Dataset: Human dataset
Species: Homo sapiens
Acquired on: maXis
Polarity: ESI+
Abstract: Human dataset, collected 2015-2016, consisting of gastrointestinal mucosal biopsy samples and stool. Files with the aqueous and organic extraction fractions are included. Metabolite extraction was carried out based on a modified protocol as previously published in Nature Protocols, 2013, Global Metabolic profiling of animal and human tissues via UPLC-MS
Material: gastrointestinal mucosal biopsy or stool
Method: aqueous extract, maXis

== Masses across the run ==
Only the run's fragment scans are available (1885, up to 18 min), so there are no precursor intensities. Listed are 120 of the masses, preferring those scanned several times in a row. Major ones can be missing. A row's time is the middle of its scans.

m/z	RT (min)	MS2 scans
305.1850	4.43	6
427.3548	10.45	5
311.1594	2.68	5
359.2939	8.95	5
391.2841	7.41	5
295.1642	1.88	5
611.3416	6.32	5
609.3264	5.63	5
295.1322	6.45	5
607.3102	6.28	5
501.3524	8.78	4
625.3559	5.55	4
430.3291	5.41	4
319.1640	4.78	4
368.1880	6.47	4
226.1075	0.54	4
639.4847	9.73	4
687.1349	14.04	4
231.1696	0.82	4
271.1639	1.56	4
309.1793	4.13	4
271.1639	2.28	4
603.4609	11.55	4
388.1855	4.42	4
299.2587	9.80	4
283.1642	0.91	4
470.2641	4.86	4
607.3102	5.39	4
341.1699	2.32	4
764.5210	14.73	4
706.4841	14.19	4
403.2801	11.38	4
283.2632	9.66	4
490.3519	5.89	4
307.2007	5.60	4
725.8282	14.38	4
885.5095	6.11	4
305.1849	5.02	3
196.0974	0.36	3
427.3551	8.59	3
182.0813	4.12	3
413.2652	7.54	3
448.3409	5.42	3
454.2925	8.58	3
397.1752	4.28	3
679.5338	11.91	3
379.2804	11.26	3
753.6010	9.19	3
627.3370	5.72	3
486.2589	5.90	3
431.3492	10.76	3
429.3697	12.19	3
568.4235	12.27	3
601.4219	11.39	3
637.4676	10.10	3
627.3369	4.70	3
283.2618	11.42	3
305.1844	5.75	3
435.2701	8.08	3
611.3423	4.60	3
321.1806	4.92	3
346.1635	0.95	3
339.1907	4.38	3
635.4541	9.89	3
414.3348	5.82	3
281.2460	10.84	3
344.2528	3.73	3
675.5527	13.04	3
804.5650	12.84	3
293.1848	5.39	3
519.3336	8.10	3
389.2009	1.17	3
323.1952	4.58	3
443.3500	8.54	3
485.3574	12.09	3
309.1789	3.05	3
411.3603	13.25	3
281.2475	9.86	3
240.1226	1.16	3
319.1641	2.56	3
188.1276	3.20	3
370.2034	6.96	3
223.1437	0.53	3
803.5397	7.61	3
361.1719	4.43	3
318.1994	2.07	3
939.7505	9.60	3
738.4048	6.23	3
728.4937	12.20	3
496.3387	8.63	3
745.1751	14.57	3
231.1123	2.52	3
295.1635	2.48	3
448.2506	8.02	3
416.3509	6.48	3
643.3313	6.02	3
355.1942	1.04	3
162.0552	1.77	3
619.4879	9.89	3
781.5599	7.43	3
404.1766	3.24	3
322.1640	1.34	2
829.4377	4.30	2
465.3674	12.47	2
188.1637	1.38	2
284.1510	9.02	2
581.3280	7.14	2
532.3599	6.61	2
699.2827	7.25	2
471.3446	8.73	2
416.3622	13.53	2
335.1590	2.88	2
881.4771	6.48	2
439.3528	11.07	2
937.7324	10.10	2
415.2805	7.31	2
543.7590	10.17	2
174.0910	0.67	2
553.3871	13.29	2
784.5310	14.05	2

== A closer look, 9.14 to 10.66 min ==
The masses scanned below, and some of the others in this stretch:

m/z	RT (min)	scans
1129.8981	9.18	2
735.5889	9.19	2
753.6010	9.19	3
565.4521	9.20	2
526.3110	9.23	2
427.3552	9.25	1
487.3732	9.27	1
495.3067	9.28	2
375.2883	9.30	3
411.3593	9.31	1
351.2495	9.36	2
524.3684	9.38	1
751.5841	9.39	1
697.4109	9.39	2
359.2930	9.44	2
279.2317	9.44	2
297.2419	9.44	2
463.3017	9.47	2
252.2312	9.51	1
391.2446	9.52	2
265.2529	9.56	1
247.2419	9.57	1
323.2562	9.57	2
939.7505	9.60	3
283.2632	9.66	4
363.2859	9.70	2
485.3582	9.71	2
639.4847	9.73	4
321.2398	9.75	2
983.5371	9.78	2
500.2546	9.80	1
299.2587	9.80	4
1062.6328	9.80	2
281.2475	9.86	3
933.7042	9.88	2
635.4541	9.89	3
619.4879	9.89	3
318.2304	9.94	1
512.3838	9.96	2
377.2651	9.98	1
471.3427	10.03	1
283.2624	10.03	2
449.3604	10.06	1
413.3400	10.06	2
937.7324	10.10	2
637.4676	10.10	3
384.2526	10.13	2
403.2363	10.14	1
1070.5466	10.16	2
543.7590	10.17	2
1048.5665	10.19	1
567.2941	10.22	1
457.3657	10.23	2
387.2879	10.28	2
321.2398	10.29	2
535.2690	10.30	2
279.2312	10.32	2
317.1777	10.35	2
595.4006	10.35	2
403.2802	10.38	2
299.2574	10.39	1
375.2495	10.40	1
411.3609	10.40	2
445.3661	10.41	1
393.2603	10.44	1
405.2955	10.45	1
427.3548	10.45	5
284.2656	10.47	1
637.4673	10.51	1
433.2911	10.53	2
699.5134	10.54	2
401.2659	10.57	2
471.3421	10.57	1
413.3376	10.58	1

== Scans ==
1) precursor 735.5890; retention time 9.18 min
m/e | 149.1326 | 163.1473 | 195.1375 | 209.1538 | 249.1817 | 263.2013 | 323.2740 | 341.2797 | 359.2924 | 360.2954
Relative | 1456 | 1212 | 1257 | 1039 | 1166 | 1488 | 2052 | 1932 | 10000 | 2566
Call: Tentatively CC(CCC(=O)OC1CCC2(C)C(CCC3C2CCC2(C)C(C(C)CCC(=O)O)CCC32)C1)C1CCC2C3CCC4CC(O)CCC4(C)C3CCC12C or a related isomer (C48H78O5, [M+H]+). Estimated probability 0.51.
Candidates for C48H78O5 [M+H]+, with the chance of each:
- CC(CCC(=O)OC1CCC2(C)C(CCC3C2CCC2(C)C(C(C)CCC(=O)O)CCC32)C1)C1CCC2C3CCC4CC(O)CCC4(C)C3CCC12C, p=25%
- CC(CCC(=O)OC(=O)CCC(C)C1CCC2C3CCC4CC(O)CCC4(C)C3CCC12C)C1CCC2C3CCC4CC(O)CCC4(C)C3CCC12C, p=4%
- other, p=71%
Peak formulas, by exact mass:
- 149.1326 = C11H17+
- 163.1473 = C12H19+
- 195.1375 = C12H19O2+
- 209.1538 = C13H21O2+
- 263.2013 = C17H27O2+
- 323.2740 = C24H35+
- 359.2924 = C24H39O2+

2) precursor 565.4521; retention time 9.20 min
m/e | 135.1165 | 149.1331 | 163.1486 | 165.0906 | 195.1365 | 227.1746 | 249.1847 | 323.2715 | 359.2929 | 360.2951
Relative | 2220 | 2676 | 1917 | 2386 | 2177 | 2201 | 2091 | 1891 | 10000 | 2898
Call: Low-mass fragments fit 163.1486 C12H19+, 149.1331 C11H17+, 135.1165 C10H15+.

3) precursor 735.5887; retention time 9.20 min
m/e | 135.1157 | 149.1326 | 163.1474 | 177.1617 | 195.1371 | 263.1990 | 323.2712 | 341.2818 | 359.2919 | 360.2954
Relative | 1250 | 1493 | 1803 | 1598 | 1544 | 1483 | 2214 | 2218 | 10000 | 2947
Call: Tentative composition C48H79O5+.

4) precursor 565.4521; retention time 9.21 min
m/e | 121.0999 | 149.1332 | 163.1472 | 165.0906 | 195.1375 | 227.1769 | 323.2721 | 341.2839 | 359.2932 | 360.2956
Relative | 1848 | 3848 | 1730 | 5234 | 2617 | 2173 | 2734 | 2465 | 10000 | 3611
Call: Low-mass fragments fit 149.1332 C11H17+.

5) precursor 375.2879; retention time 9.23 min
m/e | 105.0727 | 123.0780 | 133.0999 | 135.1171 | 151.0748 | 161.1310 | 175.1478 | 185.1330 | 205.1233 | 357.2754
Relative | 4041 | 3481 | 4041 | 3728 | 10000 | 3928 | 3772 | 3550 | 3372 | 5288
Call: The ion is C24H39O3+.

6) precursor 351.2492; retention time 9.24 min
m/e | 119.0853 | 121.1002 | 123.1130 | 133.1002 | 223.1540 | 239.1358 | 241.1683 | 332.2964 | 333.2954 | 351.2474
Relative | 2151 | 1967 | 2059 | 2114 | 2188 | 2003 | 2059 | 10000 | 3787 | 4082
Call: Low-mass fragments fit 119.0853 C9H11+.

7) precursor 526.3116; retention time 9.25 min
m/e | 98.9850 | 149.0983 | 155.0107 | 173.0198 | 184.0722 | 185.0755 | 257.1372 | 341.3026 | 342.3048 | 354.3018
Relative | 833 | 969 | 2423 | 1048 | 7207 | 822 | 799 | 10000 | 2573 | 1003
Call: The ion is C24H49NO9P+.

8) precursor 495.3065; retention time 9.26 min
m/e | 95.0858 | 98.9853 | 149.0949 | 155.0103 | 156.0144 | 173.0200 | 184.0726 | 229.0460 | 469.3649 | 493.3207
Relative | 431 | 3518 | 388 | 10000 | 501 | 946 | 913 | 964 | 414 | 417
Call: Ion C24H48O8P+, likely [M+H]+ of C24H47O8P; structure open. Estimated probability 0.94.
Peak formulas, by exact mass:
- 95.0858 = C7H11+
- 155.0103 = C3H8O5P+
- 173.0200 = C3H10O6P+
- 229.0460 = C6H14O7P+

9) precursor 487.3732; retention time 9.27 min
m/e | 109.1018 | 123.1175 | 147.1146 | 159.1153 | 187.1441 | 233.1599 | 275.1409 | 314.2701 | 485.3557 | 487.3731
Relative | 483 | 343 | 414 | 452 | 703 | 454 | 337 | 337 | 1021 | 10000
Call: Low-mass fragments fit 123.1175 C9H15+, 109.1018 C8H13+.

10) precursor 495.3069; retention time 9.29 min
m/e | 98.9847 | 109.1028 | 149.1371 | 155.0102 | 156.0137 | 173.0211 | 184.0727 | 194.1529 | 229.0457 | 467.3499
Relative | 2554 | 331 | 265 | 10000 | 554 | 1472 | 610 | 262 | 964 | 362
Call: Ion C24H48O8P+, likely [M+H]+ of C24H47O8P; structure open. Estimated probability 0.93. Class: Glycerophospholipids.
Peak formulas, by exact mass:
- 98.9847 = H4O4P+
- 155.0102 = C3H8O5P+
- 173.0211 = C3H10O6P+
- 229.0457 = C6H14O7P+

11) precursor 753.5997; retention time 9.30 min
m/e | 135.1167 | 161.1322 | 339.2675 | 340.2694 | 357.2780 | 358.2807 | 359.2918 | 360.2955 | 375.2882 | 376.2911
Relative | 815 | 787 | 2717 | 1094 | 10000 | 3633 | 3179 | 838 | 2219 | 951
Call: Tentative composition C48H81O6+. Estimated probability 0.69.
Peak formulas, by exact mass:
- 135.1167 = C10H15+
- 161.1322 = C12H17+
- 339.2675 = C24H35O+
- 357.2780 = C24H37O2+
- 375.2882 = C24H39O3+

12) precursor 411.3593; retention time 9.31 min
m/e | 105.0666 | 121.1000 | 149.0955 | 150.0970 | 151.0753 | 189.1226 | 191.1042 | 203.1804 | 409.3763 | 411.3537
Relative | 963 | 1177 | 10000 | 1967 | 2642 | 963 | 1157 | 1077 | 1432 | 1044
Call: Tentative composition C29H47O+. A better scan would help confirm this. Estimated probability 0.84.
Peak formulas, by exact mass:
- 149.0955 = C10H13O+
- 203.1804 = C15H23+

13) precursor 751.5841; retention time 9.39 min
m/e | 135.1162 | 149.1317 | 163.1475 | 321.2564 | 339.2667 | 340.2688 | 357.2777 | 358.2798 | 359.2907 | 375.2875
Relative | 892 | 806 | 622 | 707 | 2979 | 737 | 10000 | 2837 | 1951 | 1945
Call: Ion C48H79O6+, likely [M+H]+ of C48H78O6; structure open. Estimated probability 0.82.
Candidates for C48H78O6 [M+H]+, with the chance of each:
- CC(CCC(=O)O)C1CCC2C3CCC4CC(OC(=O)CCC(C)C5CCC6C7CC(O)C8CC(O)CCC8(C)C7CCC56C)CCC4(C)C3CCC12C, p=12%
- CC(CCC(=O)OC1CCC2(C)C(CCC3C2CC(O)C2(C)C(C(C)CCC(=O)O)CCC32)C1)C1CCC2C3CCC4CC(O)CCC4(C)C3CCC12C, p=9%
- CC(CCC(=O)O)C1CCC2C3CCC4CC(OC(=O)CCC(C)C5CCC6C7CCC8CC(O)CCC8(C)C7CC(O)C56C)CCC4(C)C3CCC12C, p=8%
- CC(CCC(=O)OC1CCC2(C)C(C1)CC(O)C1C2CCC2(C)C(C(C)CCC(=O)O)CCC12)C1CCC2C3CCC4CC(O)CCC4(C)C3CCC12C (in silico), p=6%
- CC(CCC(=O)O)C1CCC2C3CCC4CC(OC(=O)CCC(C)C5CCC6C7C(O)CC8CC(O)CCC8(C)C7CCC56C)CCC4(C)C3CCC12C, p=5%
- other, p=60%
Peak formulas, by exact mass:
- 135.1162 = C10H15+
- 149.1317 = C11H17+
- 163.1475 = C12H19+
- 321.2564 = C24H33+
- 339.2667 = C24H35O+
- 357.2777 = C24H37O2+
- 375.2875 = C24H39O3+

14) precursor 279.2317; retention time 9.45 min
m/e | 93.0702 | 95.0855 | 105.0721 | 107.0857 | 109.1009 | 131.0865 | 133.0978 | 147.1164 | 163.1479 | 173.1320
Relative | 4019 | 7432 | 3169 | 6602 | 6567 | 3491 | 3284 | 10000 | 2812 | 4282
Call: The ion is C18H31O2+.

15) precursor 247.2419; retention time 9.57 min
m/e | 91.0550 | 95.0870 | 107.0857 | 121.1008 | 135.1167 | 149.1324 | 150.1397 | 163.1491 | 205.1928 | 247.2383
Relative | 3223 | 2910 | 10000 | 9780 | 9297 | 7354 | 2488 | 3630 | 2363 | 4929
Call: The ion is C18H31+. Estimated probability 1.00.
Peak formulas, by exact mass:
- 91.0550 = C7H7+
- 107.0857 = C8H11+
- 121.1008 = C9H13+
- 135.1167 = C10H15+
- 149.1324 = C11H17+ (C7H14 lost)
- 163.1491 = C12H19+ (C6H12 lost)

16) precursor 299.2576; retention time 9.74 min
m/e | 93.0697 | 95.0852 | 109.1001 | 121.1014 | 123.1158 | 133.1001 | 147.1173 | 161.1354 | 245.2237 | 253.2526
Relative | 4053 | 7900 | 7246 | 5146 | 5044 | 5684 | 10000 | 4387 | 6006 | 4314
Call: The ion is C18H35O3+. Estimated probability 1.00.
Peak formulas, by exact mass:
- 93.0697 = C7H9+
- 95.0852 = C7H11+
- 121.1014 = C9H13+
- 123.1158 = C9H15+
- 147.1173 = C11H15+
- 253.2526 = C17H33O+ (CH2O2 lost)

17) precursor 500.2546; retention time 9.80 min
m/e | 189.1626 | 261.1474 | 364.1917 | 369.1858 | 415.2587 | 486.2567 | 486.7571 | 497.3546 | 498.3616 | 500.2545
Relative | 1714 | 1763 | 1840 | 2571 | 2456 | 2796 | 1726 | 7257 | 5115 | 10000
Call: Unknown.

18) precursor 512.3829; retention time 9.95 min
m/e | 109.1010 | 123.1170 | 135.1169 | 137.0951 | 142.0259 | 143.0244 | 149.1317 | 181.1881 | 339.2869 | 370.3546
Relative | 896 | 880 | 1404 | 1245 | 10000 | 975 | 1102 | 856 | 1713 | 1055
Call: Low-mass fragments fit 149.1317 C11H17+, 135.1169 C10H15+, 123.1170 C9H15+, 109.1010 C8H13+.

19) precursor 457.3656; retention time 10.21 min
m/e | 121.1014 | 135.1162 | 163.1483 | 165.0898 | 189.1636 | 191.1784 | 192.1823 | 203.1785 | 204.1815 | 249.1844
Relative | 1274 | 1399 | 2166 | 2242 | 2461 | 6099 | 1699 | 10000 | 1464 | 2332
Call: Tentatively Oleanolic acid, CC1(C)CCC2(C(=O)O)CCC3(C)C(=CCC4C5(C)CCC(O)C(C)(C)C5CCC43C)C2C1 or a related isomer (C30H48O3, [M+H]+). Estimated probability 0.69. Class: Prenol lipids.
Candidates for C30H48O3 [M+H]+, with the chance of each:
- Oleanolic acid, CC1(C)CCC2(C(=O)O)CCC3(C)C(=CCC4C5(C)CCC(O)C(C)(C)C5CCC43C)C2C1, p=21%
- Ursolic acid, CC1CCC2(C(=O)O)CCC3(C)C(=CCC4C5(C)CCC(O)C(C)(C)C5CCC43C)C2C1C, p=12%
- Katonic acid, CC1(C(=O)O)CCC2(C)CCC3(C)C(=CCC4C5(C)CCC(O)C(C)(C)C5CCC43C)C2C1, p=7%
- Ursolic acid (Malol), CC1CC(C(=O)O)C2CCC3(C)C(=CCC4C5(C)CCC(O)C(C)(C)C5CCC43C)C2C1C, p=5%
- Oleanolic Acid (Caryophyllin), CC1(C)CC(C(=O)O)C2CCC3(C)C(=CCC4C5(C)CCC(O)C(C)(C)C5CCC43C)C2C1, p=5%
- other, p=50%
Peak formulas, by exact mass:
- 121.1014 = C9H13+
- 135.1162 = C10H15+
- 163.1483 = C12H19+
- 189.1636 = C14H21+
- 191.1784 = C14H23+
- 203.1785 = C15H23+
- 249.1844 = C16H25O2+

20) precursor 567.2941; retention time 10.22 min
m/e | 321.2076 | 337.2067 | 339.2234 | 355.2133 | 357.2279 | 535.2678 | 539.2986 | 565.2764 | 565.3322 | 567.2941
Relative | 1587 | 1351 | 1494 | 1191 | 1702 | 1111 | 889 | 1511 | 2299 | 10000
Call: Precursor loses CH4O to 535.2678.

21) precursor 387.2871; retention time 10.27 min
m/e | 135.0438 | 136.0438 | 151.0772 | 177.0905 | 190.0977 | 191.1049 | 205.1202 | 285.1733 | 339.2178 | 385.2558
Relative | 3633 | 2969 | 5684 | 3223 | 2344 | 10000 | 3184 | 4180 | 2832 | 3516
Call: Tentative composition C25H39O3+. Much of the strong signal is not assigned to this ion.

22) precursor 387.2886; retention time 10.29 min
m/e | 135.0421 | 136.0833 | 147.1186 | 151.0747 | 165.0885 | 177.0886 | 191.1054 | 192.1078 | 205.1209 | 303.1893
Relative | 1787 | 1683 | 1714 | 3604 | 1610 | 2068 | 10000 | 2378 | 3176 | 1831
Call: Tentative composition C25H39O3+. Much of the strong signal is not assigned to this ion.

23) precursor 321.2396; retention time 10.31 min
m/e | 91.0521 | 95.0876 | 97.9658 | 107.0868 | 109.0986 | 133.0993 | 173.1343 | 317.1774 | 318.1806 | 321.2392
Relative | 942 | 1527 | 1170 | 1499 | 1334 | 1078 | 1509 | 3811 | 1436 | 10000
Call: Unknown.

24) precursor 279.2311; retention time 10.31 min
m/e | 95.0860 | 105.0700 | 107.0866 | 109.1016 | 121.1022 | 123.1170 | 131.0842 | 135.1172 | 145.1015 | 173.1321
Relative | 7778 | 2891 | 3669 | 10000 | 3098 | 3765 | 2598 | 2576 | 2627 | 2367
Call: A weak lead: FA 18:3, C18H30O2, [M+H]+. Estimated probability 0.53.
Peak formulas, by exact mass:
- 95.0860 = C7H11+
- 105.0700 = C8H9+
- 109.1016 = C8H13+
- 121.1022 = C9H13+
- 123.1170 = C9H15+
- 135.1172 = C10H15+
- 145.1015 = C11H13+

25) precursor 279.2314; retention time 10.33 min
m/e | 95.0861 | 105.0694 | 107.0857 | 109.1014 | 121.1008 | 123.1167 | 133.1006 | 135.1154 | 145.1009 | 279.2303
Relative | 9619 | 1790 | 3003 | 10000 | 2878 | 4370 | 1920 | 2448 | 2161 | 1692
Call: A weak lead: FA 18:3, C18H30O2, [M+H]+. Estimated probability 0.53.
Peak formulas, by exact mass:
- 95.0861 = C7H11+
- 105.0694 = C8H9+
- 107.0857 = C8H11+
- 109.1014 = C8H13+
- 121.1008 = C9H13+
- 123.1167 = C9H15+
- 133.1006 = C10H13+
- 145.1009 = C11H13+
- 279.2303 = precursor

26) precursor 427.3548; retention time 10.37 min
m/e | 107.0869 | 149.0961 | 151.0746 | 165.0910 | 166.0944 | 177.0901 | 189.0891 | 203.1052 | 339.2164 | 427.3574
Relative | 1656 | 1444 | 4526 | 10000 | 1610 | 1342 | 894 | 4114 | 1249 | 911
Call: Tentative composition C29H47O2+. A better scan would help confirm this. Estimated probability 0.81.
Candidates for C29H46O2 [M+H]+, with the chance of each:
- CCCCCC=CCC=CCCCCCCCC1(C)CCc2cc(O)c(C)c(C)c2O1, p=22%
- CC(C)=CCCC(C)=CCCC(C)CCCC1(C)CCc2c(C)c(O)c(C)c(C)c2O1, p=7%
- other, p=71%
Peak formulas, by exact mass:
- 149.0961 = C10H13O+
- 151.0746 = C9H11O2+
- 165.0910 = C10H13O2+
- 177.0901 = C11H13O2+
- 427.3574 = precursor

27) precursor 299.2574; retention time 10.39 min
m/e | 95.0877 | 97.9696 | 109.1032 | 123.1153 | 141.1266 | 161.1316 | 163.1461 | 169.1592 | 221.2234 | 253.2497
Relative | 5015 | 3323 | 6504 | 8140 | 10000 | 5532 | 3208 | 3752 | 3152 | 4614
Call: The ion is C18H35O3+. Much of the strong signal is not assigned to this ion.

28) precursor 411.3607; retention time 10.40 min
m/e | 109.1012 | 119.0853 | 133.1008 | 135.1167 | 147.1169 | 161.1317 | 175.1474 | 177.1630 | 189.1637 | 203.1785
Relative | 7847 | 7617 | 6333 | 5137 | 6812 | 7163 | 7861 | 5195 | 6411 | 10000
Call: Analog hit: Soyaspongenol C | CC1(C)C=CC2(C)CCC3(C)C(=CCC4C5(C)CCC(O)C(C)(CO)C5CCC43C)C2C1 | [M+H]+ | delta -30.0106 | -CH2O. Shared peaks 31, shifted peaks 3. So [M+H]+ of C29H46O. Treat the relationship as a lead only.
Peak formulas, by exact mass:
- 109.1012 = C8H13+
- 119.0853 = C9H11+
- 133.1008 = C10H13+
- 135.1167 = C10H15+
- 147.1169 = C11H15+
- 161.1317 = C12H17+
- 175.1474 = C13H19+
- 177.1630 = C13H21+
- 189.1637 = C14H21+
- 203.1785 = C15H23+

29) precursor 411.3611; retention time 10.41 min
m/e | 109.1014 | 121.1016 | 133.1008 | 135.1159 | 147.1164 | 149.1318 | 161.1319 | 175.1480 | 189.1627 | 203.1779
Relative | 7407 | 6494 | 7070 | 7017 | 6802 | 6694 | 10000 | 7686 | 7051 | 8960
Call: Ion C29H47O+, likely [M+H]+ of C29H46O; structure open. Estimated probability 0.83. Class: Prenol lipids.
Candidates for C29H46O [M+H]+, with the chance of each:
- CC1(C)CCC2CCC3(C)C(=CCC4C5(C)CCC(=O)C(C)(C)C5CCC43C)C2C1, p=26%
- CC1CCC2(C)CCC3(C)C(=CCC4C5(C)CCC(=O)C(C)C5CCC43C)C2C1C, p=3%
- other, p=71%
Peak formulas, by exact mass:
- 109.1014 = C8H13+
- 121.1016 = C9H13+
- 133.1008 = C10H13+
- 135.1159 = C10H15+
- 147.1164 = C11H15+
- 149.1318 = C11H17+
- 161.1319 = C12H17+
- 175.1480 = C13H19+
- 189.1627 = C14H21+

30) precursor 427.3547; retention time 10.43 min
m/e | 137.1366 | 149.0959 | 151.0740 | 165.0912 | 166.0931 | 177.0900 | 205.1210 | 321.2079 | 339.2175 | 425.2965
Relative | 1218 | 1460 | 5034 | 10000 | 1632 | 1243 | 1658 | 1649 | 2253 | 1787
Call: Tentative composition C29H47O2+. A better scan would help confirm this.

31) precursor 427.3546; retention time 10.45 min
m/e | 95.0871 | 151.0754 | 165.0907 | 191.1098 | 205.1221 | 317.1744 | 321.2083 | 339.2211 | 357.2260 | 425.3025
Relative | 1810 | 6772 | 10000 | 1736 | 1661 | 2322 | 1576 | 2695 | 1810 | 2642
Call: Tentative composition C29H47O2+. Much of the strong signal is not assigned to this ion.

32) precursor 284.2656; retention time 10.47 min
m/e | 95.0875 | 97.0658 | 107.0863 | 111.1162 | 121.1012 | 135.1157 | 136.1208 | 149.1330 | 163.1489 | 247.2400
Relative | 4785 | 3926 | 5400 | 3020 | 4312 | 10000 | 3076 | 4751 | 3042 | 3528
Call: Tentative composition C18H35O2+. What was isolated is the M+1 isotope of that ion.

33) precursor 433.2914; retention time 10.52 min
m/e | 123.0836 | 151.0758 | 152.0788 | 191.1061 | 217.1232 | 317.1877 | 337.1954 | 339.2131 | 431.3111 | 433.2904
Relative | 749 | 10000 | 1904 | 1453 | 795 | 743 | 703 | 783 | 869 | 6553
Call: Ranked ion formulas (unconfirmed): C24H42NaO5+ 0.27.

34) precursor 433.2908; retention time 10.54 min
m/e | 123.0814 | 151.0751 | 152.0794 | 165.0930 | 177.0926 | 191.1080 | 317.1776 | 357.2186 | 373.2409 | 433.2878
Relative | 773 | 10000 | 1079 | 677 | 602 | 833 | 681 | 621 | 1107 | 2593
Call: Low-mass fragments fit 123.0814 C8H11O+.

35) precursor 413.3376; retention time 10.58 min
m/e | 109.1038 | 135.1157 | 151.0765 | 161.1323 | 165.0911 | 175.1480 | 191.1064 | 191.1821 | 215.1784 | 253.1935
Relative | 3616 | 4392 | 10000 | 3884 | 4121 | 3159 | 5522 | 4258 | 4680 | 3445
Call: Tentative composition C28H45O2+. This ion alone may not settle the call.

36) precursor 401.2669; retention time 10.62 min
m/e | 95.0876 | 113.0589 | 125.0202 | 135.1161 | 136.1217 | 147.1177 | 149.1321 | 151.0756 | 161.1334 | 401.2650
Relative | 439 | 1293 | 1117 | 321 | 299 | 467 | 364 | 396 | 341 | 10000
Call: Low-mass fragments fit 161.1334 C12H17+, 149.1321 C11H17+, 147.1177 C11H15+, 135.1161 C10H15+. Ranked ion formulas (unconfirmed): C23H38NaO4+ 0.11.

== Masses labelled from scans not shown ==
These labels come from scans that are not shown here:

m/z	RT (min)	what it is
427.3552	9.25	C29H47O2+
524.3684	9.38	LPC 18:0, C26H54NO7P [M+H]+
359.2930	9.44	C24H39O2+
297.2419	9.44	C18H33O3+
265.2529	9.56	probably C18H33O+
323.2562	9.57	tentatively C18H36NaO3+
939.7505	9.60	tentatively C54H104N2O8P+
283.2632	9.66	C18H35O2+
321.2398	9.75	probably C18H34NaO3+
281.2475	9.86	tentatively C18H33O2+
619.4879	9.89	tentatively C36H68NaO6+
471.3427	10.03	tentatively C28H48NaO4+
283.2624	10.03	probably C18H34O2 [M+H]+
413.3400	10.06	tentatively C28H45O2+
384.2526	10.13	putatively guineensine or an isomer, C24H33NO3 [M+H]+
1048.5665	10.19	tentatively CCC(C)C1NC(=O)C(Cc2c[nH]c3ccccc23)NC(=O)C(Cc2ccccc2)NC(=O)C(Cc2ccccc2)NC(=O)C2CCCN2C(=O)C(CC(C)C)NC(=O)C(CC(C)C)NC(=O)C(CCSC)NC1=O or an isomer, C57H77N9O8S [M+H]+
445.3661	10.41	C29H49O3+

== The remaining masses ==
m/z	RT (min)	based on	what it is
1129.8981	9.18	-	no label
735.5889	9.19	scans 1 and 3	tentatively CC(CCC(=O)OC1CCC2(C)C(CCC3C2CCC2(C)C(C(C)CCC(=O)O)CCC32)C1)C1CCC2C3CCC4CC(O)CCC4(C)C3CCC12C or an isomer, C48H78O5 [M+H]+
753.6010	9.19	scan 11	tentatively C48H81O6+
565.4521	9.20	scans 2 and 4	no label
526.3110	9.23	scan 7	probably C24H49NO9P+
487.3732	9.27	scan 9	no label
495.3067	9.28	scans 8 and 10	probably C24H47O8P [M+H]+
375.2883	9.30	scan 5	probably C24H39O3+
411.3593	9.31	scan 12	tentatively C29H47O+
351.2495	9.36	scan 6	no label
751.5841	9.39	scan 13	probably C48H78O6 [M+H]+
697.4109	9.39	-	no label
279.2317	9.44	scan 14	probably C18H31O2+
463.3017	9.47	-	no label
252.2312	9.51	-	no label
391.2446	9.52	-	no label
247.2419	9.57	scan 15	C18H31+
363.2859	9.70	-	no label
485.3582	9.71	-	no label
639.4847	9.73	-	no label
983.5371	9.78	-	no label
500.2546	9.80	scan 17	no label
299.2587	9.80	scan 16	C18H35O3+
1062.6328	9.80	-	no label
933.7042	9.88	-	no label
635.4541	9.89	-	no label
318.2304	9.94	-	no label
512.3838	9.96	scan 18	no label
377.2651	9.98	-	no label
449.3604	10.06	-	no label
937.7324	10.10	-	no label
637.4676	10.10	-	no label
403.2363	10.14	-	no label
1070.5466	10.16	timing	probably [M+Na]+ of the molecule that gives 1048.5665 (C57H77N9O8S)
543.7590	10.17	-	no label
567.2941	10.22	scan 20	no label
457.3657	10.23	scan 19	tentatively Oleanolic acid or an isomer, C30H48O3 [M+H]+
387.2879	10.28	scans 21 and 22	tentatively C25H39O3+ (the spectrum may be mixed)
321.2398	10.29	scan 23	no label
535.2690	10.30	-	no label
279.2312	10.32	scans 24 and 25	tentatively FA 18:3, C18H30O2 [M+H]+
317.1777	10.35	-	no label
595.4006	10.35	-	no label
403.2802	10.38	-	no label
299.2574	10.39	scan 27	probably C18H35O3+ (the spectrum may be mixed)
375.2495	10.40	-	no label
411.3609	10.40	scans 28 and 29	probably C29H46O [M+H]+
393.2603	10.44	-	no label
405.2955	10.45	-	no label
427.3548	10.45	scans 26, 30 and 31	tentatively C29H47O2+
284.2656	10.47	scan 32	perhaps an isotope peak of C18H35O2+
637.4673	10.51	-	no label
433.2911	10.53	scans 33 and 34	no label
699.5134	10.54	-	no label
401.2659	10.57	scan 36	no label
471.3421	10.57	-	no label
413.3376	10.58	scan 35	tentatively C28H45O2+

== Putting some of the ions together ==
- At 10.19 min, 2 masses probably come from one molecule, tentatively CCC(C)C1NC(=O)C(Cc2c[nH]c3ccccc23)NC(=O)C(Cc2ccccc2)NC(=O)C(Cc2ccccc2)NC(=O)C2CCCN2C(=O)C(CC(C)C)NC(=O)C(CC(C)C)NC(=O)C(CCSC)NC1=O or an isomer (C57H77N9O8S): 1048.5665 [M+H]+ and 1070.5466 [M+Na]+.